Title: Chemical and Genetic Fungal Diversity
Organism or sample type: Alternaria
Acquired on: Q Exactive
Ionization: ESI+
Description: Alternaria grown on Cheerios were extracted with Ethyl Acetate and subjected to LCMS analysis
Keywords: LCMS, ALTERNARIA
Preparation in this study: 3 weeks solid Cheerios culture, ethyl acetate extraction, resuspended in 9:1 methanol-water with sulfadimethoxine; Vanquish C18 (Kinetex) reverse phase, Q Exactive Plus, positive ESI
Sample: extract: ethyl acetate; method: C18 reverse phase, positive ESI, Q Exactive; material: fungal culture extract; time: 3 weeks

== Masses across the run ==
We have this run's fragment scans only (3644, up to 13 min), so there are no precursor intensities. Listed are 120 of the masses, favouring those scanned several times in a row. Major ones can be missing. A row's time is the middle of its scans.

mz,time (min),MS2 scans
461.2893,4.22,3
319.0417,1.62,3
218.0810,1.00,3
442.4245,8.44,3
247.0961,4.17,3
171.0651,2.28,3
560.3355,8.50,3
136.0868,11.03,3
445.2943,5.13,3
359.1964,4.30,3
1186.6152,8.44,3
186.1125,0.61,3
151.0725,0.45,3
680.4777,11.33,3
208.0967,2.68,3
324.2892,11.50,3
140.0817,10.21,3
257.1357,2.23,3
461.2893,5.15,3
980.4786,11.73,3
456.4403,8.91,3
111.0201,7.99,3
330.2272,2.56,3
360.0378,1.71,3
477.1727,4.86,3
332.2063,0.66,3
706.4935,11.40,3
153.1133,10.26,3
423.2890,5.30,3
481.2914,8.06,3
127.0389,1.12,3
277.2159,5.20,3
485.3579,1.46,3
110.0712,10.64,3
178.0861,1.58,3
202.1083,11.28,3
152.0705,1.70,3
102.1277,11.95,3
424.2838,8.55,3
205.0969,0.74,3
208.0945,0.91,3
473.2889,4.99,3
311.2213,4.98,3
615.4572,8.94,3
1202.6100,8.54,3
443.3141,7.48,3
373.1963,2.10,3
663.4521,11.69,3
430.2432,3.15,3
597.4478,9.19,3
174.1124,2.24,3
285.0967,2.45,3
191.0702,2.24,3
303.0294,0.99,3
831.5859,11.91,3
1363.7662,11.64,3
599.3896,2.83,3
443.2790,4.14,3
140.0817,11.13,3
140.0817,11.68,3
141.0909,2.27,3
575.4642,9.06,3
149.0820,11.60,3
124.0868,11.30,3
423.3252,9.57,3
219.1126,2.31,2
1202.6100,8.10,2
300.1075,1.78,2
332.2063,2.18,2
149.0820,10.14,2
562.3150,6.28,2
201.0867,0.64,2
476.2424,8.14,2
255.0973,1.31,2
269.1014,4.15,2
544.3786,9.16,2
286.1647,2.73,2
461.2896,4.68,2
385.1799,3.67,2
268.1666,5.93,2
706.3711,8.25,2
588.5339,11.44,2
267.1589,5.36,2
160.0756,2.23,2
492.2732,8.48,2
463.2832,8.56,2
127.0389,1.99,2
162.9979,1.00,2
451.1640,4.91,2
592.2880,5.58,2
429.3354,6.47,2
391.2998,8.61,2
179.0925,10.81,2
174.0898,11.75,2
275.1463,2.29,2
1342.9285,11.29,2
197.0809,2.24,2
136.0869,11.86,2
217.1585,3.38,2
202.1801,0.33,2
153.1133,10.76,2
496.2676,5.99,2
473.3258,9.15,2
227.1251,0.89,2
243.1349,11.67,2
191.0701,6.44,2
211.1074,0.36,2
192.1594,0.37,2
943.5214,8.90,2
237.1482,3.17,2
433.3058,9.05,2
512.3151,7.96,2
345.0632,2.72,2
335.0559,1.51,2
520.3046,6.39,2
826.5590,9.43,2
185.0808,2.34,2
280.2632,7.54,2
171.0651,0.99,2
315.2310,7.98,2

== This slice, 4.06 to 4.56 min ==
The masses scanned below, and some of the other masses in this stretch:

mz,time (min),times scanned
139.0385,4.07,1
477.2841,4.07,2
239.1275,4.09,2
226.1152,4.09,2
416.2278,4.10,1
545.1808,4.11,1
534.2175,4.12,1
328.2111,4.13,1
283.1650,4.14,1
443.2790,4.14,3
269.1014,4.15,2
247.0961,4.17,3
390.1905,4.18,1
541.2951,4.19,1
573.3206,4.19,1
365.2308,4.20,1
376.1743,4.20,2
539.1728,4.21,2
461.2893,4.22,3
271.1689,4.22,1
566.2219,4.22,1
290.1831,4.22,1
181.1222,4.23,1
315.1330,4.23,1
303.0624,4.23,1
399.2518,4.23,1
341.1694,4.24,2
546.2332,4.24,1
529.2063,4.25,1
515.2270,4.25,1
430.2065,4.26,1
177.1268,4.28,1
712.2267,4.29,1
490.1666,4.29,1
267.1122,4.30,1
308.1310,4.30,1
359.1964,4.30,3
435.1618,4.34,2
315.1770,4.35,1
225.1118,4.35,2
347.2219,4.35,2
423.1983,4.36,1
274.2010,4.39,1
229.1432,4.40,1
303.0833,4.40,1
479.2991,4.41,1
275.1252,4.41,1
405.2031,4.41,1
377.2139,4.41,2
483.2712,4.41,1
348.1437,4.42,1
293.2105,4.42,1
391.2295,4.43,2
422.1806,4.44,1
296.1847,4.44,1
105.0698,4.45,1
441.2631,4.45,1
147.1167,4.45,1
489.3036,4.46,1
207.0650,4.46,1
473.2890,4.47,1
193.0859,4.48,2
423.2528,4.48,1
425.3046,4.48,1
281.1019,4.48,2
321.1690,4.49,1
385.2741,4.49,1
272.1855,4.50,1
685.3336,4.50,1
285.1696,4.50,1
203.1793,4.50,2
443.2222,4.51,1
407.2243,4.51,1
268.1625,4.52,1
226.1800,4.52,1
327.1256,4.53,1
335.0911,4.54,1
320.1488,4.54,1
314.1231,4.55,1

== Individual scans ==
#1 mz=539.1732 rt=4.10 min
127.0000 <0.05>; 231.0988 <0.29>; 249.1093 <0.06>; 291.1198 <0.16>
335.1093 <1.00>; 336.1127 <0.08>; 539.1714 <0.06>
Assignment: Ion C23H32NaO13+, likely [M+Na]+ of C23H32O13; structure open. Confidence 0.98.
Peaks:
- 127.0000 C3H4NaO4+
- 231.0988 C12H16NaO3+
- 249.1093 C12H18NaO4+
- 291.1198 C14H20NaO5+
- 335.1093 C15H20NaO7+
- 539.1714 C23H32NaO13+ (precursor)

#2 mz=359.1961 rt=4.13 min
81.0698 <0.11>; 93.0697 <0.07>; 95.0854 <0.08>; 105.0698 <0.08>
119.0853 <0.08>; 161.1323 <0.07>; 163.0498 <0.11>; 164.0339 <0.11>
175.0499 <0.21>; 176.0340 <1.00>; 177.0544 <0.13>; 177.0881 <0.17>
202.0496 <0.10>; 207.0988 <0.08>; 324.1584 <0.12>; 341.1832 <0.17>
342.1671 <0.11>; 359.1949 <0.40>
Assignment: Ion C20H27N2O4+, likely [M+H]+ of C20H26N2O4; structure open. Confidence 0.82.
Peaks:
- 81.0698 C6H9+
- 93.0697 C7H9+
- 95.0854 C7H11+
- 105.0698 C8H9+
- 119.0853 C9H11+
- 161.1323 C12H17+
- 163.0498 C8H7N2O2+
- 164.0339 C8H6NO3+
- 175.0499 C9H7N2O2+
- 176.0340 C9H6NO3+
- 177.0544 C10H9O3+
- 202.0496 C11H8NO3+
- 324.1584 C20H22NO3+ loss of H2O + NH3
- 359.1949 C20H27N2O4+ (precursor)

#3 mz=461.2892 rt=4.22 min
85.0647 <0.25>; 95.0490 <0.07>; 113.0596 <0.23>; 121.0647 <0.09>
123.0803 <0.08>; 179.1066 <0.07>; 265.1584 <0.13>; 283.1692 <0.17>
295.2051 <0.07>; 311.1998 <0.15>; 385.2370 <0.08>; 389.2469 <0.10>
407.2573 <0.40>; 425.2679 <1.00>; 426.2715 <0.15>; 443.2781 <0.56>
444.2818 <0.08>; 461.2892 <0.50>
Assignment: The ion is C27H41O6+. Confidence 1.00.
Peaks:
- 85.0647 C5H9O+
- 95.0490 C6H7O+
- 113.0596 C6H9O2+
- 121.0647 C8H9O+
- 123.0803 C8H11O+
- 179.1066 C11H15O2+
- 283.1692 C19H23O2+
- 295.2051 C21H27O+
- 311.1998 C21H27O2+
- 385.2370 C24H33O4+ loss of C3H8O2
- 389.2469 C27H33O2+
- 407.2573 C27H35O3+ loss of 3 H2O
- 425.2679 C27H37O4+ loss of 2 H2O
- 443.2781 C27H39O5+ loss of H2O
- 461.2892 C27H41O6+ (precursor)

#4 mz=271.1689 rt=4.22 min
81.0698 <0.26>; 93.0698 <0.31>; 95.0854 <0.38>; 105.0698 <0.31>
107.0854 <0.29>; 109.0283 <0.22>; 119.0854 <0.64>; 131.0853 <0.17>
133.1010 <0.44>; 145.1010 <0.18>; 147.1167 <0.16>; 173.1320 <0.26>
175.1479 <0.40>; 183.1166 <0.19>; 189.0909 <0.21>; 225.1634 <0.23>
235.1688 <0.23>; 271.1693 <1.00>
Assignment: The ion is C18H23O2+. Confidence 0.99.
Peaks:
- 81.0698 C6H9+
- 93.0698 C7H9+
- 95.0854 C7H11+
- 105.0698 C8H9+
- 107.0854 C8H11+
- 109.0283 C6H5O2+
- 119.0854 C9H11+
- 131.0853 C10H11+
- 133.1010 C10H13+
- 145.1010 C11H13+
- 147.1167 C11H15+
- 173.1320 C13H17+ loss of C5H6O2
- 175.1479 C13H19+ loss of C5H4O2
- 183.1166 C14H15+ loss of C4H8O2
- 189.0909 C12H13O2+ loss of C6H10
- 225.1634 C17H21+ loss of CH2O2
- 271.1693 C18H23O2+ (precursor)

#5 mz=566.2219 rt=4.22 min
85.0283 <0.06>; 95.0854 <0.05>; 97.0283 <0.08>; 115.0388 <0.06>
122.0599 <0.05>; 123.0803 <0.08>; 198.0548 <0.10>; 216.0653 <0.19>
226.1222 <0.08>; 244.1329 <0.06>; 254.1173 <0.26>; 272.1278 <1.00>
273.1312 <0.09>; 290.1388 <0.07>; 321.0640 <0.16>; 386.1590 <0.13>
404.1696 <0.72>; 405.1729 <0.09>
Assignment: The ion is C27H36NO12+. Confidence 1.00.
Peaks:
- 85.0283 C4H5O2+
- 95.0854 C7H11+
- 97.0283 C5H5O2+
- 115.0388 C5H7O3+
- 122.0599 C7H8NO+
- 123.0803 C8H11O+
- 198.0548 C12H8NO2+
- 216.0653 C12H10NO3+
- 226.1222 C15H16NO+
- 244.1329 C15H18NO2+
- 254.1173 C16H16NO2+
- 272.1278 C16H18NO3+
- 290.1388 C16H20NO4+
- 386.1590 C21H24NO6+
- 404.1696 C21H26NO7+

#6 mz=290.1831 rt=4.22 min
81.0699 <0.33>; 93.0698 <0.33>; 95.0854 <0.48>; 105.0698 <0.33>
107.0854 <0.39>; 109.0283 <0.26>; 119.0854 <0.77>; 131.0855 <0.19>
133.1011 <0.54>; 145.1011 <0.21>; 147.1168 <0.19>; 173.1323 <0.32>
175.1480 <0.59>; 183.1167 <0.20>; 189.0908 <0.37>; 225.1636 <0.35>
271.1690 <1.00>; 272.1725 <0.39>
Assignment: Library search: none. No confident formula. By mass alone: 147.1168 C11H15+, 133.1011 C10H13+, 119.0854 C9H11+, 109.0283 C6H5O2+, 107.0854 C8H11+, 105.0698 C8H9+, 95.0854 C7H11+, 93.0698 C7H9+, 81.0699 C6H9+.

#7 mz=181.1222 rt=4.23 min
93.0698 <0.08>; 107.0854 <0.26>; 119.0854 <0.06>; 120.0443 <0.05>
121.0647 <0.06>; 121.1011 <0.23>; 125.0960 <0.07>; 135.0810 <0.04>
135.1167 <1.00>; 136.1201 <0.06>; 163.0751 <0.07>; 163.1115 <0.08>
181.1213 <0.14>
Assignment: [M+H]+ of C11H16O2, probably Dihydroactinidiolide, CC1(C)CCCC2(C)OC(=O)C=C12. Confidence 0.79.
Chance of each structure for C11H16O2 [M+H]+:
- Dihydroactinidiolide, CC1(C)CCCC2(C)OC(=O)C=C12: 79%
- none of these: 21%
Peaks:
- 93.0698 C7H9+ loss of C4H8O2
- 107.0854 C8H11+ loss of C3H6O2
- 119.0854 C9H11+ loss of C2H6O2
- 121.0647 C8H9O+ loss of C3H8O
- 125.0960 C8H13O+ loss of C3H4O
- 135.0810 C9H11O+ loss of C2H6O
- 135.1167 C10H15+ loss of CH2O2
- 163.1115 C11H15O+ loss of H2O
- 181.1213 C11H17O2+ (precursor)

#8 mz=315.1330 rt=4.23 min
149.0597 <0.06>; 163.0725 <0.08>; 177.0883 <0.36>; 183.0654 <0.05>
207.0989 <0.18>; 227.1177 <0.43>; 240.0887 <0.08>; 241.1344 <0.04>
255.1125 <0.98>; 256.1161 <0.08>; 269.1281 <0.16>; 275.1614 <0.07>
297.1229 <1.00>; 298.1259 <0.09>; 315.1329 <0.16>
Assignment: Ion C17H19N2O4+, likely [M+H]+ of C17H18N2O4; structure open. Confidence 0.93.
Peaks:
- 149.0597 C9H9O2+
- 183.0654 C9H11O4+
- 227.1177 C14H15N2O+ loss of C3H4O3
- 255.1125 C15H15N2O2+ loss of C2H4O2
- 269.1281 C16H17N2O2+ loss of CH2O2
- 297.1229 C17H17N2O3+ loss of H2O
- 315.1329 C17H19N2O4+ (precursor)

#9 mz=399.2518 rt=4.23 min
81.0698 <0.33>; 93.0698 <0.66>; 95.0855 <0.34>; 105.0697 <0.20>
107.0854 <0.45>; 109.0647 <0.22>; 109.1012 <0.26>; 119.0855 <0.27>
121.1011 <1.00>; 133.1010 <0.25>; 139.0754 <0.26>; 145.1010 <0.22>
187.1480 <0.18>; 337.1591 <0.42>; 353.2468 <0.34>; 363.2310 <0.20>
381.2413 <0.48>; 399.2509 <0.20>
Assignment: The ion is C25H35O4+. Confidence 1.00.
Peaks:
- 81.0698 C6H9+
- 93.0698 C7H9+
- 95.0855 C7H11+
- 105.0697 C8H9+
- 107.0854 C8H11+
- 109.0647 C7H9O+
- 109.1012 C8H13+
- 119.0855 C9H11+
- 133.1010 C10H13+
- 139.0754 C8H11O2+
- 145.1010 C11H13+
- 187.1480 C14H19+
- 353.2468 C24H33O2+ loss of CH2O2
- 363.2310 C25H31O2+ loss of 2 H2O
- 381.2413 C25H33O3+ loss of H2O
- 399.2509 C25H35O4+ (precursor)

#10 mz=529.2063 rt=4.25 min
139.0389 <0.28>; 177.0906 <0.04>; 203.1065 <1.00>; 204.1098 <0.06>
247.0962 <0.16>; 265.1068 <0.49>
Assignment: The ion is C28H33O10+. Confidence 0.99.
Peaks:
- 139.0389 C7H7O3+
- 177.0906 C11H13O2+
- 203.1065 C13H15O2+
- 247.0962 C14H15O4+
- 265.1068 C14H17O5+

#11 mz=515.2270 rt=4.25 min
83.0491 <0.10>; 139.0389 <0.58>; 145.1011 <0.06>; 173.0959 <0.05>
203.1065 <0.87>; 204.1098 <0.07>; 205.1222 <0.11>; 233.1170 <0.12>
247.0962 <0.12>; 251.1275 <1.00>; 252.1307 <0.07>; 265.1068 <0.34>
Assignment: The ion is C28H35O9+. Confidence 0.93.
Peaks:
- 83.0491 C5H7O+
- 139.0389 C7H7O3+
- 145.1011 C11H13+
- 173.0959 C12H13O+
- 203.1065 C13H15O2+
- 205.1222 C13H17O2+
- 233.1170 C14H17O3+
- 247.0962 C14H15O4+
- 251.1275 C14H19O4+
- 265.1068 C14H17O5+

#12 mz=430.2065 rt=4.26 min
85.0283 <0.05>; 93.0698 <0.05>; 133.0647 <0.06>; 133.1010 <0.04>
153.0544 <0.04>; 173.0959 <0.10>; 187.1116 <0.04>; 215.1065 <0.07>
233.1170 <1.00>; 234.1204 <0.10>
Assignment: Ion C20H32NO9+, likely [M+NH4]+ of C20H28O9; structure open. Confidence 0.98.
Peaks:
- 85.0283 C4H5O2+
- 93.0698 C7H9+
- 133.0647 C9H9O+
- 133.1010 C10H13+
- 153.0544 C8H9O3+
- 173.0959 C12H13O+
- 187.1116 C13H15O+
- 215.1065 C14H15O2+
- 233.1170 C14H17O3+

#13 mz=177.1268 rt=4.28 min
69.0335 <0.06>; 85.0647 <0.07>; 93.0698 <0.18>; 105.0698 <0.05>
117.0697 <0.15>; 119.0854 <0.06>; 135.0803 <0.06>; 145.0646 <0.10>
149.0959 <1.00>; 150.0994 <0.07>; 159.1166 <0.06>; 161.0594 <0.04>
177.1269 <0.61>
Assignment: Ion C12H17O+, likely [M+H]+ of C12H16O; structure open. Confidence 0.90.
Peaks:
- 69.0335 C4H5O+
- 85.0647 C5H9O+ loss of C7H8
- 93.0698 C7H9+ loss of C5H8O
- 105.0698 C8H9+ loss of C4H8O
- 117.0697 C9H9+ loss of C3H8O
- 119.0854 C9H11+ loss of C3H6O
- 135.0803 C9H11O+ loss of C3H6
- 149.0959 C10H13O+ loss of C2H4
- 159.1166 C12H15+ loss of H2O
- 177.1269 C12H17O+ (precursor)

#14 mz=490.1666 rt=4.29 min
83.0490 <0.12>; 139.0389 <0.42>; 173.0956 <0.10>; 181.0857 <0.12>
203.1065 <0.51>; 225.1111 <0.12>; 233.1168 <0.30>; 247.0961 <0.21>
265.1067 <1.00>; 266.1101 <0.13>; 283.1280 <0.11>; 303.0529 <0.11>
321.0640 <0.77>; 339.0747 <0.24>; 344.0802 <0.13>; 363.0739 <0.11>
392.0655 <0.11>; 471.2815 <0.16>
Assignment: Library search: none. No confident formula. By mass alone: 139.0389 C7H7O3+, 83.0490 C5H7O+.

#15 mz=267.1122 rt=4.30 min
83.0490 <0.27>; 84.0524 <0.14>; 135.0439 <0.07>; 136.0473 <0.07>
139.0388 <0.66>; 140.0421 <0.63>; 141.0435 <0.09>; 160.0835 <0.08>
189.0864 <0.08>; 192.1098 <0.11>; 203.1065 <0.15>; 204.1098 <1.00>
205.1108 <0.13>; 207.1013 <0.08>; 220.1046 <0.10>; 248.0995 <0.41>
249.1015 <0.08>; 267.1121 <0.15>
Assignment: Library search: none. No confident formula. By mass alone: 83.0490 C5H7O+.

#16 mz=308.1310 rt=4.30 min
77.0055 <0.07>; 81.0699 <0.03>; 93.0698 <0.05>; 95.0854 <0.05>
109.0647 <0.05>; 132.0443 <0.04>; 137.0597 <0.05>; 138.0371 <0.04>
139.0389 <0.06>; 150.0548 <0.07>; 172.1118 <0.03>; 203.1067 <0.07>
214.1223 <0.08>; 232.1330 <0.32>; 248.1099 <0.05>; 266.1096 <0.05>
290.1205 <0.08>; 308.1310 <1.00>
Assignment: Ion C16H22NO3S+, likely [M+H]+ of C16H21NO3S; structure open. Confidence 0.81.
Peaks:
- 77.0055 C2H5OS+
- 81.0699 C6H9+
- 93.0698 C7H9+
- 95.0854 C7H11+
- 109.0647 C7H9O+
- 132.0443 C8H6NO+
- 137.0597 C8H9O2+
- 138.0371 C7H8NS+
- 139.0389 C7H7O3+
- 150.0548 C8H8NO2+
- 172.1118 C12H14N+
- 203.1067 C13H15O2+
- 214.1223 C14H16NO+ loss of C2H6O2S
- 232.1330 C14H18NO2+ loss of C2H4OS
- 248.1099 C14H18NOS+ loss of C2H4O2
- 290.1205 C16H20NO2S+ loss of H2O
- 308.1310 C16H22NO3S+ (precursor)

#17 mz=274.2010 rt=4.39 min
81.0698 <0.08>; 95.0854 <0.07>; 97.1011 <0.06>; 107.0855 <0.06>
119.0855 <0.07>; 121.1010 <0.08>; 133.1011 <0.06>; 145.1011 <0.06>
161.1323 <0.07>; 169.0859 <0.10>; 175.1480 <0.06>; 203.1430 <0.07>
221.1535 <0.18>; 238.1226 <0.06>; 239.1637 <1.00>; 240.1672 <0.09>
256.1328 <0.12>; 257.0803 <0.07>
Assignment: Ion C14H28NO4+, likely [M+NH4]+ of C14H24O4; structure open. Confidence 0.94.
Peaks:
- 81.0698 C6H9+
- 95.0854 C7H11+
- 97.1011 C7H13+
- 107.0855 C8H11+
- 119.0855 C9H11+
- 133.1011 C10H13+
- 145.1011 C11H13+
- 161.1323 C12H17+
- 175.1480 C13H19+
- 203.1430 C14H19O+
- 221.1535 C14H21O2+ loss of 2 H2O + NH3
- 239.1637 C14H23O3+ loss of H2O + NH3

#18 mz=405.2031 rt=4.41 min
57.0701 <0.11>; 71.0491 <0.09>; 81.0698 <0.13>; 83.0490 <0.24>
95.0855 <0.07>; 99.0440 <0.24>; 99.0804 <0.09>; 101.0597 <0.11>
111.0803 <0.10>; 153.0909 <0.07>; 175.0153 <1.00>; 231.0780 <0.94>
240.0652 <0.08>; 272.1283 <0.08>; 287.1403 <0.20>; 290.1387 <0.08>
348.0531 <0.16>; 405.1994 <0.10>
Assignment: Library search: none. No confident formula. By mass alone: 153.0909 C9H13O2+, 111.0803 C7H11O+, 101.0597 C5H9O2+, 99.0804 C6H11O+, 99.0440 C5H7O2+, 95.0855 C7H11+, 83.0490 C5H7O+, 81.0698 C6H9+, 71.0491 C4H7O+, 57.0701 C4H9+.

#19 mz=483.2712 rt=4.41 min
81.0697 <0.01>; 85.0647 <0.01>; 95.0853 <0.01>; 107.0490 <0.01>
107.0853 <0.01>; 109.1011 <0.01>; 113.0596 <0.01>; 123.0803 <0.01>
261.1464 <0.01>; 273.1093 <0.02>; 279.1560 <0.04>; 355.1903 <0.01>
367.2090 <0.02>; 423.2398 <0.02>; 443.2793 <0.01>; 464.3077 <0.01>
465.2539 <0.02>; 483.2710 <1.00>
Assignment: Ion C27H40NaO6+, likely [M+Na]+ of C27H40O6; structure open. This ion alone may not settle the call. Confidence 0.71.
Peaks:
- 81.0697 C6H9+
- 85.0647 C5H9O+
- 95.0853 C7H11+
- 107.0490 C7H7O+
- 107.0853 C8H11+
- 109.1011 C8H13+
- 113.0596 C6H9O2+
- 123.0803 C8H11O+
- 261.1464 C14H22NaO3+
- 273.1093 C14H18NaO4+
- 279.1560 C14H24NaO4+
- 355.1903 C22H27O4+
- 367.2090 C18H32NaO6+
- 443.2793 C27H39O5+ loss of HNaO
- 483.2710 C27H40NaO6+ (precursor)

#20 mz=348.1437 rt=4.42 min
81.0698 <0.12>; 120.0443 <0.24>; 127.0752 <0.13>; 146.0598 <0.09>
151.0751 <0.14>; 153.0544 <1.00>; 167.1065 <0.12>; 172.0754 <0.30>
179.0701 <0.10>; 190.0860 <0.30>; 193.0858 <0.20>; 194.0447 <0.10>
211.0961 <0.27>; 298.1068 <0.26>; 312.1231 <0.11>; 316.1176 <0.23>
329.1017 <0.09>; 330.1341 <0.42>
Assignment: The ion is C18H22NO6+. Confidence 0.98.
Peaks:
- 81.0698 C6H9+
- 120.0443 C7H6NO+
- 127.0752 C7H11O2+
- 146.0598 C9H8NO+
- 151.0751 C9H11O2+
- 153.0544 C8H9O3+
- 167.1065 C10H15O2+
- 172.0754 C11H10NO+
- 179.0701 C10H11O3+
- 190.0860 C11H12NO2+
- 193.0858 C11H13O3+
- 194.0447 C9H8NO4+
- 211.0961 C11H15O4+
- 298.1068 C17H16NO4+
- 312.1231 C18H18NO4+ loss of 2 H2O
- 316.1176 C17H18NO5+ loss of CH4O
- 330.1341 C18H20NO5+ loss of H2O

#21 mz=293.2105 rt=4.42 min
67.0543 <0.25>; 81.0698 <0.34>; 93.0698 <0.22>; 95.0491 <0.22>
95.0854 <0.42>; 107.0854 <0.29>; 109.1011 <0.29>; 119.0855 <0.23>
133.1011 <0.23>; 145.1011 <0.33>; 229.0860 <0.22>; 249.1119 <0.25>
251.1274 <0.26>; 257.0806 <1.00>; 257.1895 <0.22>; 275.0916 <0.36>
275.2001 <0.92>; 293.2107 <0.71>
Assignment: The ion is C18H29O3+. Confidence 1.00.
Peaks:
- 67.0543 C5H7+
- 81.0698 C6H9+
- 93.0698 C7H9+
- 95.0491 C6H7O+
- 95.0854 C7H11+
- 107.0854 C8H11+
- 109.1011 C8H13+
- 119.0855 C9H11+
- 133.1011 C10H13+
- 145.1011 C11H13+
- 257.1895 C18H25O+ loss of 2 H2O
- 275.2001 C18H27O2+ loss of H2O
- 293.2107 C18H29O3+ (precursor)

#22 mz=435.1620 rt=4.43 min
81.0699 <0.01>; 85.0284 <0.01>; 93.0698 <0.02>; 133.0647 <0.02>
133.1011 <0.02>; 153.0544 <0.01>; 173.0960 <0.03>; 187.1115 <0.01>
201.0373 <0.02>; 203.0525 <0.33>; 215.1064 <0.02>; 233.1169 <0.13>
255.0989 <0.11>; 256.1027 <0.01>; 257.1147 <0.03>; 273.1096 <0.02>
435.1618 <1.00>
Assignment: Comes out with scan 12, and together they fit one molecule, C20H28O9, as [M+NH4]+ there and [M+Na]+ here. That would make the ion C20H28NaO9+.
Peaks:
- 81.0699 C6H9+
- 85.0284 C4H5O2+
- 93.0698 C7H9+
- 133.0647 C9H9O+
- 133.1011 C10H13+
- 153.0544 C8H9O3+
- 173.0960 C12H13O+
- 187.1115 C13H15O+
- 201.0373 C6H10NaO6+
- 203.0525 C6H12NaO6+
- 215.1064 C14H15O2+
- 233.1169 C14H17O3+
- 255.0989 C14H16NaO3+
- 257.1147 C14H18NaO3+
- 273.1096 C14H18NaO4+
- 435.1618 C20H28NaO9+ (precursor)

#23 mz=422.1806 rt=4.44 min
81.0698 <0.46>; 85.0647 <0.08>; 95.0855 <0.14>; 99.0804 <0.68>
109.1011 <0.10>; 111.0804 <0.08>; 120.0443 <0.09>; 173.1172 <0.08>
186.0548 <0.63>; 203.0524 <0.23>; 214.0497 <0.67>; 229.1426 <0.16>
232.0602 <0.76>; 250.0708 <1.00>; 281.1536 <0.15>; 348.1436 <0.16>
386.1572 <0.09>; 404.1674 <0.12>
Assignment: Ion formula probably C21H28NO8+. Confidence 0.59.
Peaks:
- 81.0698 C6H9+
- 85.0647 C5H9O+
- 95.0855 C7H11+
- 99.0804 C6H11O+
- 109.1011 C8H13+
- 111.0804 C7H11O+
- 120.0443 C7H6NO+
- 173.1172 C9H17O3+
- 186.0548 C11H8NO2+
- 214.0497 C12H8NO3+
- 229.1426 C12H21O4+
- 232.0602 C12H10NO4+
- 250.0708 C12H12NO5+
- 281.1536 C19H21O2+
- 348.1436 C18H22NO6+ loss of C3H6O2

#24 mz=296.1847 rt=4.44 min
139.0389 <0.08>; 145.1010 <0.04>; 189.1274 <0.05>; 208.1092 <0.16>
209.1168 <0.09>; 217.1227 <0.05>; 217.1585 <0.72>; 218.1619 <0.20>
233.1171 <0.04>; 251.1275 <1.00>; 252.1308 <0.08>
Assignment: Ion formula probably C16H26NO4+. Confidence 0.57.
Peaks:
- 139.0389 C7H7O3+
- 145.1010 C11H13+
- 189.1274 C13H17O+
- 208.1092 C12H16O3+•
- 209.1168 C12H17O3+ loss of C4H9NO
- 217.1227 C14H17O2+
- 217.1585 C15H21O+ loss of CH5NO3
- 233.1171 C14H17O3+
- 251.1275 C14H19O4+ loss of C2H7N

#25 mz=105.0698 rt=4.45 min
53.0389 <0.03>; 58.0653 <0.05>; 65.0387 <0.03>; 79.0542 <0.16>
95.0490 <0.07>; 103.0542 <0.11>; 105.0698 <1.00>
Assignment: The ion is C8H9+.

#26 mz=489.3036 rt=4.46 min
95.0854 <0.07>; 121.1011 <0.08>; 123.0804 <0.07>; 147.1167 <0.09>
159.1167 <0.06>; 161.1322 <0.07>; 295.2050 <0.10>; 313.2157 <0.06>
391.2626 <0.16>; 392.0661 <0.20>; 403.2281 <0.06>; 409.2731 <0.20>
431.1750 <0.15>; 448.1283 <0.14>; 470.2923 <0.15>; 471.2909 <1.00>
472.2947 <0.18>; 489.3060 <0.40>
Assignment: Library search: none. No confident formula. By mass alone: 161.1322 C12H17+, 159.1167 C12H15+, 147.1167 C11H15+, 123.0804 C8H11O+, 95.0854 C7H11+.

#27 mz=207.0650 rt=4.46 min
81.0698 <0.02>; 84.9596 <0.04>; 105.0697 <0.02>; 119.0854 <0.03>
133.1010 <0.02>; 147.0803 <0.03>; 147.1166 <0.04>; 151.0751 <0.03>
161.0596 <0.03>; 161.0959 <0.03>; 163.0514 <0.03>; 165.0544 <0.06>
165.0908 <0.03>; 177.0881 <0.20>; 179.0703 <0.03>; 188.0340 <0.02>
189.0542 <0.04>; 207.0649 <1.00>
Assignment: The ion is C11H11O4+.

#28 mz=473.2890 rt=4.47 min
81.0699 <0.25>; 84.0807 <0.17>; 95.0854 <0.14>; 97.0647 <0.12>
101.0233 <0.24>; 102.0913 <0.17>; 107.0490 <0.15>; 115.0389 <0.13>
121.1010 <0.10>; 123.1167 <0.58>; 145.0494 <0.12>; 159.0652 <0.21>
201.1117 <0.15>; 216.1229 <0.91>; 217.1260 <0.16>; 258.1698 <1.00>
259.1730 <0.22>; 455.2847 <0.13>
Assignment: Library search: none. No confident formula. By mass alone: 159.0652 C7H11O4+, 145.0494 C6H9O4+, 123.1167 C9H15+, 115.0389 C5H7O3+, 107.0490 C7H7O+, 102.0913 C5H12NO+, 101.0233 C4H5O3+, 97.0647 C6H9O+, 95.0854 C7H11+, 84.0807 C5H10N+, 81.0699 C6H9+. Possible markers: 84.0807 (lysine or pipecolate immonium).

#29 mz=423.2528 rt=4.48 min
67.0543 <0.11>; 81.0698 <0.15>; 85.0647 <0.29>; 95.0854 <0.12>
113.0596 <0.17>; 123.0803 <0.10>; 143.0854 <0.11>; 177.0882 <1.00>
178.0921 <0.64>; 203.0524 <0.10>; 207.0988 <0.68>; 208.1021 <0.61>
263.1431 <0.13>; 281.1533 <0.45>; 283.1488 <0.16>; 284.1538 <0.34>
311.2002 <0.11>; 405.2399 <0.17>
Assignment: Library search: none. No confident formula. By mass alone: 143.0854 C11H11+, 123.0803 C8H11O+, 113.0596 C6H9O2+, 95.0854 C7H11+, 85.0647 C5H9O+, 81.0698 C6H9+, 67.0543 C5H7+.

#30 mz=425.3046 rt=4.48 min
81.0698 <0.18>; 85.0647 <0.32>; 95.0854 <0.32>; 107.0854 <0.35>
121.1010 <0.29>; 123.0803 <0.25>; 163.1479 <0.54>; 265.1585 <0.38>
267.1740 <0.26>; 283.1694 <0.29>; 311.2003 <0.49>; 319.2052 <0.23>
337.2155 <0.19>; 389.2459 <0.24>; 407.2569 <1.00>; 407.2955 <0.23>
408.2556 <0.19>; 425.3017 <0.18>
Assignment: Ion formula probably C28H41O3+. Confidence 0.75.
Peaks:
- 81.0698 C6H9+
- 85.0647 C5H9O+
- 95.0854 C7H11+
- 107.0854 C8H11+
- 123.0803 C8H11O+
- 163.1479 C12H19+
- 265.1585 C19H21O+
- 267.1740 C19H23O+
- 283.1694 C19H23O2+
- 311.2003 C21H27O2+
- 337.2155 C23H29O2+ loss of C5H12O
- 425.3017 C28H41O3+ (precursor)

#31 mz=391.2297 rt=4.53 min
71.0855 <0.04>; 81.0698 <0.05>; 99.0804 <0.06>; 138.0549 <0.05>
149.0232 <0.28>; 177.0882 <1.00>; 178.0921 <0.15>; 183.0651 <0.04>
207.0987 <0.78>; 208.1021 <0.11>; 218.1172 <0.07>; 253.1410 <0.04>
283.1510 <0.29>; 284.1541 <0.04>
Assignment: [M+H]+ of C15H30N6O6, probably Hexa(methoxymethyl)melamine, COCN(COC)c1nc(N(COC)COC)nc(N(COC)COC)n1. This scan alone may not settle the call. Confidence 0.87.
Chance of each structure for C15H30N6O6 [M+H]+:
- Hexa(methoxymethyl)melamine, COCN(COC)c1nc(N(COC)COC)nc(N(COC)COC)n1: 87%
- none of these: 13%
Peaks:
- 71.0855 C5H11+
- 81.0698 C6H9+
- 99.0804 C6H11O+
- 138.0549 C7H8NO2+
- 149.0232 C8H5O3+
- 177.0882 C7H9N6+
- 183.0651 C9H11O4+
- 207.0987 C8H11N6O+

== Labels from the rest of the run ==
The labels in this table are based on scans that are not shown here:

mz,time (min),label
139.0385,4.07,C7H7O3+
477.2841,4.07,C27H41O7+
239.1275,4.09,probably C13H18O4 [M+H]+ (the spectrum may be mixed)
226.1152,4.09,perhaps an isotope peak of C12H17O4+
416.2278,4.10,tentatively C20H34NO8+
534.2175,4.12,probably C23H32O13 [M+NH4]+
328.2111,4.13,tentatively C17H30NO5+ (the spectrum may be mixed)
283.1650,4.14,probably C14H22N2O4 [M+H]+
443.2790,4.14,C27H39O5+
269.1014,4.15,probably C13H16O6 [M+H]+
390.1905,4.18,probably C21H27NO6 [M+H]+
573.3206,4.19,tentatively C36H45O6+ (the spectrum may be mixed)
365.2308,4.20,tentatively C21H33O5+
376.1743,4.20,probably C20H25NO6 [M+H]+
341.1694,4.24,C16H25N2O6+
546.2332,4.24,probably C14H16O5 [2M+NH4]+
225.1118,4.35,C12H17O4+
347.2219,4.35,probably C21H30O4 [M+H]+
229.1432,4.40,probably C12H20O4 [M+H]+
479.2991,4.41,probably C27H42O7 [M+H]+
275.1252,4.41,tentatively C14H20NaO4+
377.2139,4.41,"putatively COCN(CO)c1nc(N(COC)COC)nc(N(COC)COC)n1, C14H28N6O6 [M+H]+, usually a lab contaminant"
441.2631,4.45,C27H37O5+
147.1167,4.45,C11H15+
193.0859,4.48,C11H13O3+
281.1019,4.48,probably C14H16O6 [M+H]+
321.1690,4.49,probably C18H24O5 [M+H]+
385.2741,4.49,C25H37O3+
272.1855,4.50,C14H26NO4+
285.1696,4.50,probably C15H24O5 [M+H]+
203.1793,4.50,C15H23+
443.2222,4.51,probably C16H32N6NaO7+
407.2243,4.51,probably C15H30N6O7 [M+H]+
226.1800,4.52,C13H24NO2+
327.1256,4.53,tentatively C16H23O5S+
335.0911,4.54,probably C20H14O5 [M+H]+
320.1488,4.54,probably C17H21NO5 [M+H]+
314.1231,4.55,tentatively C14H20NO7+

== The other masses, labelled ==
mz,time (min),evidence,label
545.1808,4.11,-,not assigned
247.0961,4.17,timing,probably [M+H-H2O]+ of the molecule that gives 546.2332 (C14H16O5)
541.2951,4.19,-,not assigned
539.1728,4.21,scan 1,probably C23H32O13 [M+Na]+
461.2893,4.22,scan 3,C27H41O6+
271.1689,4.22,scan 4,C18H23O2+
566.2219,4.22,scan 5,C27H36NO12+
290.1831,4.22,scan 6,not assigned
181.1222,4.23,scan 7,"likely Dihydroactinidiolide, C11H16O2 [M+H]+"
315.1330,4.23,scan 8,probably C17H18N2O4 [M+H]+
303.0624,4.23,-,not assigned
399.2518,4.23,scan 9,C25H35O4+
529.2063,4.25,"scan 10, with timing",probably [2M+H]+ of the molecule that gives 546.2332 (C14H16O5)
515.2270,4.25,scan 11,C28H35O9+
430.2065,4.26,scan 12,probably C20H28O9 [M+NH4]+
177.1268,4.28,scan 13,probably C12H16O [M+H]+
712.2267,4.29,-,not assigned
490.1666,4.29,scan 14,not assigned
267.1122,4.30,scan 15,not assigned
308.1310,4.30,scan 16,probably C16H21NO3S [M+H]+
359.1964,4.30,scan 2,probably C20H26N2O4 [M+H]+
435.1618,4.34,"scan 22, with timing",probably [M+Na]+ of the molecule that gives 430.2065 (C20H28O9)
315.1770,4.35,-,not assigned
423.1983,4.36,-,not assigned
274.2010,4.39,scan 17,probably C14H24O4 [M+NH4]+
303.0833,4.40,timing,probably [M+Na]+ of the molecule that gives 281.1019 (C14H16O6)
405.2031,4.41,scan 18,not assigned
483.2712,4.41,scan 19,probably C27H40O6 [M+Na]+
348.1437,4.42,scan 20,C18H22NO6+
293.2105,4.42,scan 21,C18H29O3+
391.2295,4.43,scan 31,"likely Hexa(methoxymethyl)melamine, C15H30N6O6 [M+H]+, usually a lab contaminant"
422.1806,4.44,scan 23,tentatively C21H28NO8+
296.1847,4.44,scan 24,tentatively C16H26NO4+
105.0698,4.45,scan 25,probably C8H9+
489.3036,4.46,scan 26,not assigned
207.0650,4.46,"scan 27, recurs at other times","probably C11H11O4+ (perhaps background, or a peak's tail)"
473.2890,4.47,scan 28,not assigned
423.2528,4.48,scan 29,not assigned
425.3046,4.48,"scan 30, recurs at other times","tentatively C28H41O3+ (perhaps background, or a peak's tail)"
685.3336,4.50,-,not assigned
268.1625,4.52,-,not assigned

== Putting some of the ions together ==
- At 4.24 min, 3 masses probably come from one molecule, C14H16O5: 546.2332 [2M+NH4]+, 247.0961 [M+H-H2O]+ and 529.2063 [2M+H]+.
- At 4.26 min, 2 masses probably come from one molecule, C20H28O9: 430.2065 [M+NH4]+ and 435.1618 [M+Na]+.
- At 4.48 min, 2 masses probably come from one molecule, C14H16O6: 281.1019 [M+H]+ and 303.0833 [M+Na]+.